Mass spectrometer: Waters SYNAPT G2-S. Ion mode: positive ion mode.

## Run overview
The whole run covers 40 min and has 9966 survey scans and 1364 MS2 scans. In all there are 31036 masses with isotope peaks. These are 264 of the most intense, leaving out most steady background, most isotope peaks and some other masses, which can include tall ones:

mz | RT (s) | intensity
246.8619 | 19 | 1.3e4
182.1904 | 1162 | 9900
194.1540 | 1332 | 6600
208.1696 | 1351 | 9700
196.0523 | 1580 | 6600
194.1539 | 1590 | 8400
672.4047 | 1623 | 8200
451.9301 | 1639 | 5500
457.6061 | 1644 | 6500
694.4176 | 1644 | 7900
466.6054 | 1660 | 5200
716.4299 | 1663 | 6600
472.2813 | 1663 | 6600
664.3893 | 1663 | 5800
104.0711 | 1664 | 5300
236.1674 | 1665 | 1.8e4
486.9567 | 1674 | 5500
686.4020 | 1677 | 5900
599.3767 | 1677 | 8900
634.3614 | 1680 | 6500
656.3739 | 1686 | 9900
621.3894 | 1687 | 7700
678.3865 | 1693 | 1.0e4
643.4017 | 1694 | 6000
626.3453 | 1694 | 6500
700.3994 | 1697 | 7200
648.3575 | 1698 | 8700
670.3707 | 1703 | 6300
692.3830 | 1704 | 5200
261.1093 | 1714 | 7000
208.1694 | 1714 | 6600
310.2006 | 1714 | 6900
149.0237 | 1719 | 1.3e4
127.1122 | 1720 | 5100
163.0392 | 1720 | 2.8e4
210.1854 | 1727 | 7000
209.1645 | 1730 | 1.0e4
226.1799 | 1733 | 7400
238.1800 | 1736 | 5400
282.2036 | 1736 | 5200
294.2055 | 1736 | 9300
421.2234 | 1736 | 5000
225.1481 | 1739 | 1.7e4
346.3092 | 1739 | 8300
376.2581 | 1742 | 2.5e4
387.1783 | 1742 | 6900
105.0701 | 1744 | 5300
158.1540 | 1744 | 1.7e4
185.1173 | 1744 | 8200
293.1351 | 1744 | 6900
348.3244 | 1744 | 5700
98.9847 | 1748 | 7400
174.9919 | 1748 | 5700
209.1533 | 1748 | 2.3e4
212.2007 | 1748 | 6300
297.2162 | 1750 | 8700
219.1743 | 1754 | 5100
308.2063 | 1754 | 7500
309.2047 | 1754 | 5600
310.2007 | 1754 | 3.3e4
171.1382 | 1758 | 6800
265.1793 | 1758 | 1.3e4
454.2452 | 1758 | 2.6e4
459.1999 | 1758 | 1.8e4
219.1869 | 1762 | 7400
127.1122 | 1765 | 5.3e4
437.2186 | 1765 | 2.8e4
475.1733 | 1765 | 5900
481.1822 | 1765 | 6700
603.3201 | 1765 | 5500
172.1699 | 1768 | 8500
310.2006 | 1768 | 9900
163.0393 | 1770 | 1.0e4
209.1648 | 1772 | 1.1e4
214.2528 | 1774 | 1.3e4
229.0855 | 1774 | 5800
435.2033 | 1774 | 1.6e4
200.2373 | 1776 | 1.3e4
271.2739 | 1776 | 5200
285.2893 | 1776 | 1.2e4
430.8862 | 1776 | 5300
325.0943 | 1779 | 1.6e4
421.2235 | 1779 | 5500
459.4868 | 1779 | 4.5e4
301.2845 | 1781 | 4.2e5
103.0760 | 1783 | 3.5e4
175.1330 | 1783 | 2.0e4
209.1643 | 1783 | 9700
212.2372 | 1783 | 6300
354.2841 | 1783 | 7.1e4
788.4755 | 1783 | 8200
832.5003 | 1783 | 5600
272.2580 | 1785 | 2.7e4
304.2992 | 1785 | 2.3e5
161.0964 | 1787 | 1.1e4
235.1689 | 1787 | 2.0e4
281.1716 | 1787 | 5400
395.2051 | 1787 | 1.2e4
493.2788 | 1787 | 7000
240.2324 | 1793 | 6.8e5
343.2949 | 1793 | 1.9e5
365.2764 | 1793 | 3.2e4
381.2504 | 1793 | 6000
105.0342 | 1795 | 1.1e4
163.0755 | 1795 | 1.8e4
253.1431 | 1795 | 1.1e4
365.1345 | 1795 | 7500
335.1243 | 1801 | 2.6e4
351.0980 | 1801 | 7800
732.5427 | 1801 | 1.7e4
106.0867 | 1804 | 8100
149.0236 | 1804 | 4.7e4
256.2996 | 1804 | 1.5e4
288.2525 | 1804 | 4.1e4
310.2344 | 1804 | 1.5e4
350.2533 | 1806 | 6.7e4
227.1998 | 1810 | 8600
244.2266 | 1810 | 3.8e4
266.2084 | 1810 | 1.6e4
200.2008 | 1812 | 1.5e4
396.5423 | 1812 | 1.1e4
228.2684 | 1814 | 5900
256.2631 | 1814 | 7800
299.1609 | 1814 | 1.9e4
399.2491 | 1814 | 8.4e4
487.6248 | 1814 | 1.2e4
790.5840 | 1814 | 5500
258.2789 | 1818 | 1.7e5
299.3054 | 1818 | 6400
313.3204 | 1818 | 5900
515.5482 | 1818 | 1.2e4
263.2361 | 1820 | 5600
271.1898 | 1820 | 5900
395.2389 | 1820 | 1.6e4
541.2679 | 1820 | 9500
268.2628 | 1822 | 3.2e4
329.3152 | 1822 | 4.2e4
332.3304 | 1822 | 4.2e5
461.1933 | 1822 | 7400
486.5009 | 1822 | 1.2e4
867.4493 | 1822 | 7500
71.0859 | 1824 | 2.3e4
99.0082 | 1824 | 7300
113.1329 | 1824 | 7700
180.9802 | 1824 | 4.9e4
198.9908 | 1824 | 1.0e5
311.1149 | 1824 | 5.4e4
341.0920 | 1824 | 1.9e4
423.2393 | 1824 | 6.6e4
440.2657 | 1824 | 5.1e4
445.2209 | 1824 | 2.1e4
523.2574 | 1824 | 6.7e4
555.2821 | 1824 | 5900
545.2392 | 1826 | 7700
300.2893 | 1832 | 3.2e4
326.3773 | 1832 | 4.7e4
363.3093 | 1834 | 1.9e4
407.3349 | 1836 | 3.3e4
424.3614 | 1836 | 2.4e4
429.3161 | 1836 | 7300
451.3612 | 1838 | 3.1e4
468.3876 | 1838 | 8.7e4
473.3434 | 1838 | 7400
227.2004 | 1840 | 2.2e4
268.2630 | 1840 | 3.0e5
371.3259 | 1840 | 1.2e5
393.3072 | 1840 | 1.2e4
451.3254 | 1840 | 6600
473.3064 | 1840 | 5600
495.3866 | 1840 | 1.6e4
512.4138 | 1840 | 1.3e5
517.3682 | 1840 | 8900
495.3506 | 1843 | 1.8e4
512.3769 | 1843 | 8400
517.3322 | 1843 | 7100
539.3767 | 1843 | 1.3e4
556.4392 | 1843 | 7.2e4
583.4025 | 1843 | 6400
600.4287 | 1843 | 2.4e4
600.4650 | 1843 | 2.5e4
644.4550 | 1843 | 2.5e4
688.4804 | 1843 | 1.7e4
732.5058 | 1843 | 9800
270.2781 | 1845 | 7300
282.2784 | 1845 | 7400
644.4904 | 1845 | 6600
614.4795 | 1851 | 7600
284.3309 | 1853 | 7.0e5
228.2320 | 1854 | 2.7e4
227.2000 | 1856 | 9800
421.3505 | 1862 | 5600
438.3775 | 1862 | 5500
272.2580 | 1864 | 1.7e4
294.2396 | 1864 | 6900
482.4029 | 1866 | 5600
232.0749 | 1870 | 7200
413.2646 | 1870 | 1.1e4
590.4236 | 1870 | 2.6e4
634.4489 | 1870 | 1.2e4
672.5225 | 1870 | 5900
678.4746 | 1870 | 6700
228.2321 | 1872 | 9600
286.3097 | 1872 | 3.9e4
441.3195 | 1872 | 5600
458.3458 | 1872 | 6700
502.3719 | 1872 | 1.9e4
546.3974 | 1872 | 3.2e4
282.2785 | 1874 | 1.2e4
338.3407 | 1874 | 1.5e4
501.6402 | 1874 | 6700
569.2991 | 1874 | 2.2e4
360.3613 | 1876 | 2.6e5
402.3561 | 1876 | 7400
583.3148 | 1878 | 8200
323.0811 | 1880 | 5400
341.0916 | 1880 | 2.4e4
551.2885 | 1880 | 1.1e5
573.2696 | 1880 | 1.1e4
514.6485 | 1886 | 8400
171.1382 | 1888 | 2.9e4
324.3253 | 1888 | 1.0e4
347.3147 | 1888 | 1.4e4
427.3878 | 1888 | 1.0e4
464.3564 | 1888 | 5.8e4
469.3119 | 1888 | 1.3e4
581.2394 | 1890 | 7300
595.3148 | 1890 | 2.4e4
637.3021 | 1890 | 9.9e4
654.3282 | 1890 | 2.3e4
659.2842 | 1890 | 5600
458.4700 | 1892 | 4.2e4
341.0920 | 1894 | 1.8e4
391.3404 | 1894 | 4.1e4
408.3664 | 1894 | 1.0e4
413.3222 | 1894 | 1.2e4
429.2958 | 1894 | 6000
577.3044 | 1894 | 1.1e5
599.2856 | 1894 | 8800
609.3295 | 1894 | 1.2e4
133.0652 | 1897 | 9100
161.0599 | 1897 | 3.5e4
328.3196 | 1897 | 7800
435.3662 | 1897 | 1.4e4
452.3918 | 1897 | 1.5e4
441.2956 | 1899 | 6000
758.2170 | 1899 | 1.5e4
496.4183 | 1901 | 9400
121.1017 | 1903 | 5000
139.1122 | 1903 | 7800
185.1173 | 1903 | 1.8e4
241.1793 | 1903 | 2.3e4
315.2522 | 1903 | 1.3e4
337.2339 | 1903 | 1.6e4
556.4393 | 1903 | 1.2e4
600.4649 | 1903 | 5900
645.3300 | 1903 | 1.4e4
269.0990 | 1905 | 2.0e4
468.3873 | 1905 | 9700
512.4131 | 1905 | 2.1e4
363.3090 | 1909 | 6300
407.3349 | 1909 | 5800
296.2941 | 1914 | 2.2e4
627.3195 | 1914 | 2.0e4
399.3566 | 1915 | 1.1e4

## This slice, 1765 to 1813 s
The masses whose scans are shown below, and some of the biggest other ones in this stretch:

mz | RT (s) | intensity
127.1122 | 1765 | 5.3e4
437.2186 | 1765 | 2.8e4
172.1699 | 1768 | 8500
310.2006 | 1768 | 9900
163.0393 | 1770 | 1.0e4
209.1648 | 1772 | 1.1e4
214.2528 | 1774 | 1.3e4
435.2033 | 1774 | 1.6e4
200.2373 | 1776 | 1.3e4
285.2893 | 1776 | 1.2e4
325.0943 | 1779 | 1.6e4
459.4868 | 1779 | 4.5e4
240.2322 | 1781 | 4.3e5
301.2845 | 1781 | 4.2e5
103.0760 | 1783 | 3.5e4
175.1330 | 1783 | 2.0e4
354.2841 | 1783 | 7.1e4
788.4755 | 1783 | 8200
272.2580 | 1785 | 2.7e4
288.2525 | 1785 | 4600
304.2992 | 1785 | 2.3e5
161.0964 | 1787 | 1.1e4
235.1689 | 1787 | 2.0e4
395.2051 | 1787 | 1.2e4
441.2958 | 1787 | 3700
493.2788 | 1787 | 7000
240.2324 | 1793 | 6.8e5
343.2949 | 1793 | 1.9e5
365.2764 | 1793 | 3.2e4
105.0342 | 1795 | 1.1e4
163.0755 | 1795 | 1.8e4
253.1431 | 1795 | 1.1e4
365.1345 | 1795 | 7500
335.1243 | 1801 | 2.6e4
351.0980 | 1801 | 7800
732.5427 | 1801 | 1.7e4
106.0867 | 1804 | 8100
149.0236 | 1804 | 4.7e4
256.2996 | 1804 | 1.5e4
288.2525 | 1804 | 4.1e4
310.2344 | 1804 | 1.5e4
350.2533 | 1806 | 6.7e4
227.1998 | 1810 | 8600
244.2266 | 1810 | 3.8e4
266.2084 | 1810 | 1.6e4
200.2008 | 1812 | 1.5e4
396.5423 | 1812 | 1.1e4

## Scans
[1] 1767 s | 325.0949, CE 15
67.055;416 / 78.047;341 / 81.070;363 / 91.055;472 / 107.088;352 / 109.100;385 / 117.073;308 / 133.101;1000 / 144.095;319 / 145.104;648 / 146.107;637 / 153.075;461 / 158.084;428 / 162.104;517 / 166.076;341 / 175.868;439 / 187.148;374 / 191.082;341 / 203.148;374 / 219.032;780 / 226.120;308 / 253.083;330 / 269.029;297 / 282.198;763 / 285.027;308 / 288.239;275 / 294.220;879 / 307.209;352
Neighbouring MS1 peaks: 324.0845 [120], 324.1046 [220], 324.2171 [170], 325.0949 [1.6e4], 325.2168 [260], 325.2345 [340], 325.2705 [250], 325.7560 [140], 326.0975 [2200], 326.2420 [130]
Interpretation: Neutral losses: C4H8 to 269.029. Small ions: 81.070 C6H9+, 67.055 C5H7+.

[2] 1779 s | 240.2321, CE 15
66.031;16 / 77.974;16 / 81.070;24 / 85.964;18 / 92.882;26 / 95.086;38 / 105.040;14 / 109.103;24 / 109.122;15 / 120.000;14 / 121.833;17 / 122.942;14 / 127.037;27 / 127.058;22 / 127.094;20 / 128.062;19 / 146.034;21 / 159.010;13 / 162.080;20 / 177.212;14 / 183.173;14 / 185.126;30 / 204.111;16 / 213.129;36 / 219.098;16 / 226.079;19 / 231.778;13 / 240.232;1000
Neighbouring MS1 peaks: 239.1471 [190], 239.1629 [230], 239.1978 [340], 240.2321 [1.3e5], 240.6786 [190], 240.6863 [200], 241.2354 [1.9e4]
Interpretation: Best ion formula, uncertain: C15H30NO+. A better scan would help confirm this.

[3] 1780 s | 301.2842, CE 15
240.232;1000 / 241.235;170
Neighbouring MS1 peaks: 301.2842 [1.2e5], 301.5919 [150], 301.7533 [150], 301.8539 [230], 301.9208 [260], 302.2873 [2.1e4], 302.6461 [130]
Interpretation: [M+H]+ of C17H36N2O2; probably lauramidopropyl dimethylamine oxide, CCCCCCCCCCCC(=O)NCCC[N+](C)(C)[O-] or a near isomer. Confidence 0.76. Likely class: Fatty Acyls.
Assigned peaks:
- 240.232: C15H30NO+

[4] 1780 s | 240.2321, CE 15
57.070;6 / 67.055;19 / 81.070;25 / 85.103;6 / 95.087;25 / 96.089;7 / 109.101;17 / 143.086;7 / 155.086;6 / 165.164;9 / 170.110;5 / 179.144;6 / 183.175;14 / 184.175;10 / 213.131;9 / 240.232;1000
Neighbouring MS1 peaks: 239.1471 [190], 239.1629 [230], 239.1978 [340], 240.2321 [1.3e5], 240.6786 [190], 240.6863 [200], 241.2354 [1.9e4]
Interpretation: Appears at about the same time as scan 3, which has this ion among its fragments, so it may be a piece formed before the scan. Without that clue: Best ion formula, uncertain: C15H30NO+. Confidence 0.82.
Assigned peaks:
- 240.232: precursor
- 183.175: C12H23O+
- 165.164: C12H21+
- 109.101: C8H13+
- 95.087: C7H11+
- 85.103: C6H13+
- 81.070: C6H9+
- 67.055: C5H7+
- 57.070: C4H9+

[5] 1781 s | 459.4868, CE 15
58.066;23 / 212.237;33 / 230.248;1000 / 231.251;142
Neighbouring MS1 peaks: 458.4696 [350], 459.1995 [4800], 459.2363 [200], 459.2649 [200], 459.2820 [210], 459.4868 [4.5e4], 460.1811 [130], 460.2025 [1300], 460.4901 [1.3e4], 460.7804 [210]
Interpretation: Best ion formula, uncertain: C28H63N2O2+. Confidence 0.71.
Assigned peaks:
- 230.248: C14H32NO+

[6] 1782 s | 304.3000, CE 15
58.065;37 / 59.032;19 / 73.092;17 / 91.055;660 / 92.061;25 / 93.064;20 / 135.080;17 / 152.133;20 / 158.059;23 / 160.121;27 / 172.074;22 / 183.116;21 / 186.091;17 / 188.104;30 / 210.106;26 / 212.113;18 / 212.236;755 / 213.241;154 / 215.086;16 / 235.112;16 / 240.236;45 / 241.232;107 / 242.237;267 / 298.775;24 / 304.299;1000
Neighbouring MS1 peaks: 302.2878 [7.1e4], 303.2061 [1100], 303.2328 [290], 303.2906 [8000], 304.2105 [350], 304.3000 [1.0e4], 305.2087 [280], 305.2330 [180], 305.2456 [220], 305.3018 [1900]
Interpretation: Tentatively Benzododecinium, CCCCCCCCCCCC[N+](C)(C)Cc1ccccc1 or a related isomer (C21H38N, [M]+). A better scan would help confirm this. Confidence 0.53.
Assigned peaks:
- 304.299: precursor
- 212.236: C14H30N+
- 91.055: C7H7+
- 58.065: C3H8N+

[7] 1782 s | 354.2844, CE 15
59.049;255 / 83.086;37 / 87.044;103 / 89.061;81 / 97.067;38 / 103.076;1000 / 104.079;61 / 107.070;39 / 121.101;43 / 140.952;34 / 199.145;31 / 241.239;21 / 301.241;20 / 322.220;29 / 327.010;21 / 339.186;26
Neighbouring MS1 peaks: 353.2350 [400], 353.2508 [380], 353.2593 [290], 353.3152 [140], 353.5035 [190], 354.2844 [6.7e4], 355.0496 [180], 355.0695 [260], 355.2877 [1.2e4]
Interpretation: Ion C17H40NO6+, likely [M+NH4]+ of C17H36O6; structure open. Confidence 0.90. Likely class: Organooxygen compounds.
Assigned peaks:
- 121.101: C9H13+
- 103.076: C5H11O2+
- 89.061: C4H9O2+
- 87.044: C4H7O2+
- 59.049: C3H7O+
Ranked candidates for C17H36O6 [M+NH4]+:
- CCCCOCCOCCOCOCCOCCOCCCC 0.42
- not listed 0.58

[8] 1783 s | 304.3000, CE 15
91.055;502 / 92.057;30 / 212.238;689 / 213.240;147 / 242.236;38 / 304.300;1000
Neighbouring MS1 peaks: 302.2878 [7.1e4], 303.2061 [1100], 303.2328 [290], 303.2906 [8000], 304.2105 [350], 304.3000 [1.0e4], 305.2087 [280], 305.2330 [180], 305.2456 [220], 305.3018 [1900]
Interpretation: [M]+ of C21H38N: Benzododecinium, CCCCCCCCCCCC[N+](C)(C)Cc1ccccc1, or an isomer much like it. Confidence 0.96. Likely class: Benzene and substituted derivatives.
Assigned peaks:
- 304.300: precursor
- 212.238: C14H30N+
- 91.055: C7H7+

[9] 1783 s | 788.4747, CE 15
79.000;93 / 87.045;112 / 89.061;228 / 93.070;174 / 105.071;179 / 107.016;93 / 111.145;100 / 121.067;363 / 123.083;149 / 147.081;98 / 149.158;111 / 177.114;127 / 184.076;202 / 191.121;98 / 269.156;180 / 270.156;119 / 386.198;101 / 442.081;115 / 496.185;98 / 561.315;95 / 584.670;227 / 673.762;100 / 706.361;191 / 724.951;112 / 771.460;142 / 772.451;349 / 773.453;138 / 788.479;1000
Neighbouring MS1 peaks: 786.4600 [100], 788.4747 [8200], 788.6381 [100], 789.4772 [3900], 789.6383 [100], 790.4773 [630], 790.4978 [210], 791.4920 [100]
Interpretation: Small ions: 93.070 C7H9+, 89.061 C4H9O2+, 87.045 C4H7O2+. Possible markers: 89.061 (polyethylene glycol unit).

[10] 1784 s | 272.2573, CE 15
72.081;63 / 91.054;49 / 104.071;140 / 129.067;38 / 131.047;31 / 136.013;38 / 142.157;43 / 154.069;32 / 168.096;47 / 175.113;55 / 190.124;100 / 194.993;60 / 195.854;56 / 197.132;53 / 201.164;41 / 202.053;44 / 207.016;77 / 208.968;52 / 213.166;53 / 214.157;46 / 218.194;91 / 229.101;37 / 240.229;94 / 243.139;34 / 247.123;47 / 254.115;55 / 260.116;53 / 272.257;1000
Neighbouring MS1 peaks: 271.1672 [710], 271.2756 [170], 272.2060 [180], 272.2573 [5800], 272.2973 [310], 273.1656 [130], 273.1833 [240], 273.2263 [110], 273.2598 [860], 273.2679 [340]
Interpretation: Best ion formula, uncertain: C16H34NO2+.

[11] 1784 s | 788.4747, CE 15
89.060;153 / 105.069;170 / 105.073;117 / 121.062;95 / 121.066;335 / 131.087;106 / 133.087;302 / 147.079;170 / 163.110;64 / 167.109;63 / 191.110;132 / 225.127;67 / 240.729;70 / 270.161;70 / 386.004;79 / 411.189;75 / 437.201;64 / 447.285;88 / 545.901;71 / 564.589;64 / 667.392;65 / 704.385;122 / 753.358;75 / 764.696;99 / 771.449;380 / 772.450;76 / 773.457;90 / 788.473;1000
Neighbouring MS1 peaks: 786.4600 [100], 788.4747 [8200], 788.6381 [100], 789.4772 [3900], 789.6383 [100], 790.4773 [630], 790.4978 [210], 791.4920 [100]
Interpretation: Neutral losses: NH3 to 771.449. Small ions: 89.060 C4H9O2+. Possible markers: 89.060 (polyethylene glycol unit).

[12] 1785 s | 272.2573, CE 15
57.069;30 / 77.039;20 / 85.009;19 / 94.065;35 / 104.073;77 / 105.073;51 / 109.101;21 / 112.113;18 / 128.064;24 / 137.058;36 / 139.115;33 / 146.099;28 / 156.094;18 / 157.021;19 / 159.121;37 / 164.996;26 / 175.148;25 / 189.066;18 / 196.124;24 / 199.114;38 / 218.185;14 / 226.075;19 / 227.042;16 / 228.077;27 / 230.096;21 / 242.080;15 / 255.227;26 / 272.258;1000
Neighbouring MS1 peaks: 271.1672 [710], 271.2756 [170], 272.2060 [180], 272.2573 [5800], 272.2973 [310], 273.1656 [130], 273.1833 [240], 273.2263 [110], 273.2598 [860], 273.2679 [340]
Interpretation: Small ions: 112.113 C7H14N+, 57.069 C4H9+.

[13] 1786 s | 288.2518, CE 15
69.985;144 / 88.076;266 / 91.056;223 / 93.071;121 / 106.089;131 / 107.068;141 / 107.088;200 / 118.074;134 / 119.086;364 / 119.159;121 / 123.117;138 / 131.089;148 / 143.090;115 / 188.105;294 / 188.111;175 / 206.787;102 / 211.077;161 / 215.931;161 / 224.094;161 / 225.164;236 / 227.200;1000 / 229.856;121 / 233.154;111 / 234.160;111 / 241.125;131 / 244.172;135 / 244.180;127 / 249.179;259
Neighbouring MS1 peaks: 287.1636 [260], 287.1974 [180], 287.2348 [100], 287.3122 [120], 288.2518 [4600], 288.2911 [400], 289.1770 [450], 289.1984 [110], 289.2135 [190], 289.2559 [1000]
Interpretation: Best ion formula, uncertain: C16H34NO3+. Some main peaks are unassigned, so the spectrum may be mixed.

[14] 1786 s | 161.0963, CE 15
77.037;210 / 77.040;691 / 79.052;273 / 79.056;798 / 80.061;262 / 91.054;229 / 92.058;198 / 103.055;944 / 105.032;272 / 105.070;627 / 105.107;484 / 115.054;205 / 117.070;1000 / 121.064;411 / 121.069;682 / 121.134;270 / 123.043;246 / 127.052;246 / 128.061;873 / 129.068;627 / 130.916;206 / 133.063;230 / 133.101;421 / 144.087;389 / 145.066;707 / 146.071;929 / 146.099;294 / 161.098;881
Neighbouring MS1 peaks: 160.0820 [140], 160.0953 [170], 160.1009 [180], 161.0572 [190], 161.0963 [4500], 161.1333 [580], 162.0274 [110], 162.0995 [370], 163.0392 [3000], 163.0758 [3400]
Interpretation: Best ion formula, uncertain: C11H13O+. Confidence 0.81.
Assigned peaks:
- 145.066: C10H9O+
- 133.101: C10H13+
- 133.063: C9H9O+
- 129.068: C10H9+
- 127.052: C10H7+
- 121.064: C8H9O+
- 117.070: C9H9+
- 115.054: C9H7+
- 105.070: C8H9+
- 105.032: C7H5O+
- 103.055: C8H7+
- 91.054: C7H7+
- 77.040: C6H5+
- 77.037: C6H5+

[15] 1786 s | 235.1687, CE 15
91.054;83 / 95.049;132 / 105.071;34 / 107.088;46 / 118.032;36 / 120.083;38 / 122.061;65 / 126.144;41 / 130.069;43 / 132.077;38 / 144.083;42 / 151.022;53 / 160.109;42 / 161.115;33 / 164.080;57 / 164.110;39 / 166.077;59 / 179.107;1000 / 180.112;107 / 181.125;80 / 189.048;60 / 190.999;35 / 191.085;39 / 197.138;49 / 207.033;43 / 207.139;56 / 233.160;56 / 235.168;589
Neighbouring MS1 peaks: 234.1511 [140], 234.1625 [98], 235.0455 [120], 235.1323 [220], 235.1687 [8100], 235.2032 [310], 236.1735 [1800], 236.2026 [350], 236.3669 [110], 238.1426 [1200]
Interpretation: The ion is C15H23O2+. Confidence 0.93.
Assigned peaks:
- 207.139: C13H19O2+
- 179.107: C11H15O2+
- 95.049: C6H7O+
- 91.054: C7H7+

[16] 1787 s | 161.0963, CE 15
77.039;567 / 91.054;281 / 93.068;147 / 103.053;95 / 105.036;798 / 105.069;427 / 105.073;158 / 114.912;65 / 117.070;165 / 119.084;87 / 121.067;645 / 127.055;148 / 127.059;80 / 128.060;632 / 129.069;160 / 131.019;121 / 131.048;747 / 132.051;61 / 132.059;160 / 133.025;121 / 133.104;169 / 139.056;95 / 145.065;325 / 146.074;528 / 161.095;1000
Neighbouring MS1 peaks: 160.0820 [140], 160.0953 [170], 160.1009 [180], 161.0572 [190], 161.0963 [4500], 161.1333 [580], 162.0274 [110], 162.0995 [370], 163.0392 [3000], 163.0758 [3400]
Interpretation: Best ion formula, uncertain: C11H13O+. A better scan would help confirm this. Confidence 0.79.
Assigned peaks:
- 161.095: precursor
- 145.065: C10H9O+
- 131.048: C9H7O+
- 129.069: C10H9+
- 127.055: C10H7+
- 119.084: C9H11+
- 117.070: C9H9+
- 105.069: C8H9+
- 103.053: C8H7+
- 91.054: C7H7+
- 77.039: C6H5+

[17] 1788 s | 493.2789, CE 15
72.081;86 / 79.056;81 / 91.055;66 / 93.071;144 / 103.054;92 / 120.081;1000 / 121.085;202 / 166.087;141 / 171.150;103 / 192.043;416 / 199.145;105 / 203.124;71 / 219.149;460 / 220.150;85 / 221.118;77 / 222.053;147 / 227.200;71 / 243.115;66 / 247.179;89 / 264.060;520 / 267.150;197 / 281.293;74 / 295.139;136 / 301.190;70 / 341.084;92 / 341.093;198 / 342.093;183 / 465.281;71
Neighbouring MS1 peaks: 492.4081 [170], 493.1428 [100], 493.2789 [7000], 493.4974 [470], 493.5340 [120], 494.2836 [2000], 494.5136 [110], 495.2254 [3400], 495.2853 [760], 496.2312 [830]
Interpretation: Small ions: 79.056 C6H7+, 72.081 C4H10N+.

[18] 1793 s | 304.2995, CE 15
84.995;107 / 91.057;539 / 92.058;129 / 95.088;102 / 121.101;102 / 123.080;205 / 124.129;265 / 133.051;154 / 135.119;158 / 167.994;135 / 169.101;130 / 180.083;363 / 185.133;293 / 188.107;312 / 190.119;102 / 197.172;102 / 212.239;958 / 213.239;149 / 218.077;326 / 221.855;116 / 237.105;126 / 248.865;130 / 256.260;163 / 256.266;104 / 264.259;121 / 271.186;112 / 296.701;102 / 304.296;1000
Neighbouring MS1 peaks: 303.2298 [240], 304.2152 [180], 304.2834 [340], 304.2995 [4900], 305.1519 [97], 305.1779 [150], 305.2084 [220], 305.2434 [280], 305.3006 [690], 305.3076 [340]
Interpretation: Best ion formula, uncertain: C21H38N+. Some main peaks are unassigned, so the spectrum may be mixed.

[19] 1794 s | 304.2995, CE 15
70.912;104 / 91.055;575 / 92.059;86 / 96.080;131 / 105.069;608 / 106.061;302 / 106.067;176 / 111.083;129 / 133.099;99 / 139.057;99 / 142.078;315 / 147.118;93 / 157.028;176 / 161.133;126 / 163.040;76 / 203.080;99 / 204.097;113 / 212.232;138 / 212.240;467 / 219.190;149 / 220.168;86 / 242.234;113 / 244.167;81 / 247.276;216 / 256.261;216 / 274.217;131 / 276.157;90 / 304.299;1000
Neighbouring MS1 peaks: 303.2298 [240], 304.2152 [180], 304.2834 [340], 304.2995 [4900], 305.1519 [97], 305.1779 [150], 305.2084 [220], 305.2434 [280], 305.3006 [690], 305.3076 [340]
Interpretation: Best ion formula, uncertain: C21H38N+.

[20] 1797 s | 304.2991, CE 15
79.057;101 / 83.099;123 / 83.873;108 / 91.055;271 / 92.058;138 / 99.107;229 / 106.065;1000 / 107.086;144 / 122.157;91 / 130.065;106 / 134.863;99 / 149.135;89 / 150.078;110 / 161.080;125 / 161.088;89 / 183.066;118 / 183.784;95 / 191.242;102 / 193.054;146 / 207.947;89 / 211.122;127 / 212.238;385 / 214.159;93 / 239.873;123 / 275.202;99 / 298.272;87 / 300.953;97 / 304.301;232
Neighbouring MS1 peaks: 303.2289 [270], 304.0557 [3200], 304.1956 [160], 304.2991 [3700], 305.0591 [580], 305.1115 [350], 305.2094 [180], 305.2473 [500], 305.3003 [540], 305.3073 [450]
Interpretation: Best ion formula, uncertain: C21H38N+. Confidence 0.66. The spectrum may be mixed.
Assigned peaks:
- 304.301: precursor
- 212.238: C14H30N+
- 107.086: C8H11+
- 106.065: C7H8N+
- 91.055: C7H7+

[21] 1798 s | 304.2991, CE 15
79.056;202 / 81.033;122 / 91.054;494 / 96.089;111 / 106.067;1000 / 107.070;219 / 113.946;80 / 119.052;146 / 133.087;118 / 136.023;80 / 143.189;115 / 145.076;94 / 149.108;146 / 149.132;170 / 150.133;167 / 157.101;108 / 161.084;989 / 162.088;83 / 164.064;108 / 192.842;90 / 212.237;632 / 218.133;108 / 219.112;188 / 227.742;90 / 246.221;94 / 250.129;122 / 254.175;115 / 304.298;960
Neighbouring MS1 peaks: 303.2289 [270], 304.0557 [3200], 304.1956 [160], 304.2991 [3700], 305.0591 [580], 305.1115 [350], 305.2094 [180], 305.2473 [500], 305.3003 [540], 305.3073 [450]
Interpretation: Best ion formula, uncertain: C21H38N+. A better scan would help confirm this. Some main peaks are unassigned, so the spectrum may be mixed. The spectrum may be mixed.

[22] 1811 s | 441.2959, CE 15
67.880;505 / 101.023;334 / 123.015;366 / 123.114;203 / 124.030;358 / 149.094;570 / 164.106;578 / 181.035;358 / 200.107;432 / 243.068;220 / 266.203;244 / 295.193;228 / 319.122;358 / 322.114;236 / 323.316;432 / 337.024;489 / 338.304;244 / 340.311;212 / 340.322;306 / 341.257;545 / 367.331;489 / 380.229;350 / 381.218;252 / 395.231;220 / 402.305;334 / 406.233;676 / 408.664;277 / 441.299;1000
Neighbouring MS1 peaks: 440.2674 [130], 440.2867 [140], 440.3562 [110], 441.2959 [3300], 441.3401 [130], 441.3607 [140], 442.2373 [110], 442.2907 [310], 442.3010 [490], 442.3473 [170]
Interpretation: Ranked ion formulas (unconfirmed): C23H41N2O6+ 0.09.

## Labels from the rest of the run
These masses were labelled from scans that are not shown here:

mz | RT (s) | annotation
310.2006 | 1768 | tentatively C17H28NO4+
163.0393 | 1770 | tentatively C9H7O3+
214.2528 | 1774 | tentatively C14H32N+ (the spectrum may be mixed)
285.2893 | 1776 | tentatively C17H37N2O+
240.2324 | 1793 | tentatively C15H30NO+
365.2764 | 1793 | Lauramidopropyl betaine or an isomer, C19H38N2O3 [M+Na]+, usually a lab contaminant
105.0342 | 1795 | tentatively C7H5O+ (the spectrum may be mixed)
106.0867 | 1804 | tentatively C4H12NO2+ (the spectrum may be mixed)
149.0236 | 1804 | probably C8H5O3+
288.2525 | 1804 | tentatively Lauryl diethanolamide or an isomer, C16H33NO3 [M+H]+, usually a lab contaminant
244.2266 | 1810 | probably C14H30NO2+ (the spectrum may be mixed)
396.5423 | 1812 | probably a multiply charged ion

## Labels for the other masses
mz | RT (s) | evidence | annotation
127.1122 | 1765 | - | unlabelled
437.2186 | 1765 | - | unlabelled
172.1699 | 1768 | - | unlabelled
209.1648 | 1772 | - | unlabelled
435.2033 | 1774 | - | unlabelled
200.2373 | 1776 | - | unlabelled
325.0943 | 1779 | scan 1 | unlabelled
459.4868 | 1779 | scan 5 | tentatively C28H63N2O2+
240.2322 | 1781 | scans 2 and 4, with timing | C15H30NO+, probably an in-source fragment of the molecule that gives 301.2845 (likely lauramidopropyl dimethylamine oxide or an isomer), usually a lab contaminant
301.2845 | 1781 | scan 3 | likely lauramidopropyl dimethylamine oxide or an isomer, C17H36N2O2 [M+H]+, usually a lab contaminant
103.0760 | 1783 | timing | probably an in-source fragment of the molecule that gives 354.2841 (C17H36O6)
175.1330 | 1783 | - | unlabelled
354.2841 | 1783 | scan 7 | probably C17H36O6 [M+NH4]+
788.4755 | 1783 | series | likely a PEG-type polymer or detergent, in a series with steps of C2H4O
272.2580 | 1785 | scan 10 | tentatively C16H34NO2+
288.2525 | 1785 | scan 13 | tentatively C16H34NO3+ (the spectrum may be mixed)
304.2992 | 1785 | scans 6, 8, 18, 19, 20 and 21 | Benzododecinium or an isomer, C21H38N [M]+, usually a lab contaminant
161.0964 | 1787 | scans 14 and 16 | tentatively C11H13O+
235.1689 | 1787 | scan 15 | C15H23O2+
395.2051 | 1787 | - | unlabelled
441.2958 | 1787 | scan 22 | unlabelled
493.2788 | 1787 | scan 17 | unlabelled
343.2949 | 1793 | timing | probably [M+H]+ of the molecule that gives 365.2764 (Lauramidopropyl betaine or an isomer), usually a lab contaminant
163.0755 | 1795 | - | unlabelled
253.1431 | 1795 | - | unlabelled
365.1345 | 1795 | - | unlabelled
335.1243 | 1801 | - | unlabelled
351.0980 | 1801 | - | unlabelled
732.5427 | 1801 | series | likely a PEG-type polymer or detergent, in a series with steps of C2H4O
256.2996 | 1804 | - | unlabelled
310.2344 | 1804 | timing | probably [M+Na]+ of the molecule that gives 288.2525 (tentatively Lauryl diethanolamide or an isomer), usually a lab contaminant
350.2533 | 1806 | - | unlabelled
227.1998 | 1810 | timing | probably [M+H-NH3]+ of the molecule that gives 244.2266 (C14H29NO2)
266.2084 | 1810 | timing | probably [M+Na]+ of the molecule that gives 244.2266 (C14H29NO2)
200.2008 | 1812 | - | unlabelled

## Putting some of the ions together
- At 1781 s, 2 masses probably come from one molecule, likely lauramidopropyl dimethylamine oxide or an isomer (C17H36N2O2), usually a lab contaminant: 301.2845 [M+H]+ and 240.2322 fragment.
- At 1783 s, 2 masses probably come from one molecule, C17H36O6: 354.2841 [M+NH4]+ and 103.0760 fragment.
- At 1793 s, 2 masses probably come from one molecule, Lauramidopropyl betaine or an isomer (C19H38N2O3), usually a lab contaminant: 365.2764 [M+Na]+ and 343.2949 [M+H]+.
- At 1804 s, 2 masses probably come from one molecule, tentatively Lauryl diethanolamide or an isomer (C16H33NO3), usually a lab contaminant: 288.2525 [M+H]+ and 310.2344 [M+Na]+.
- At 1810 s, 3 masses probably come from one molecule, C14H29NO2: 244.2266 [M+H]+, 266.2084 [M+Na]+ and 227.1998 [M+H-NH3]+.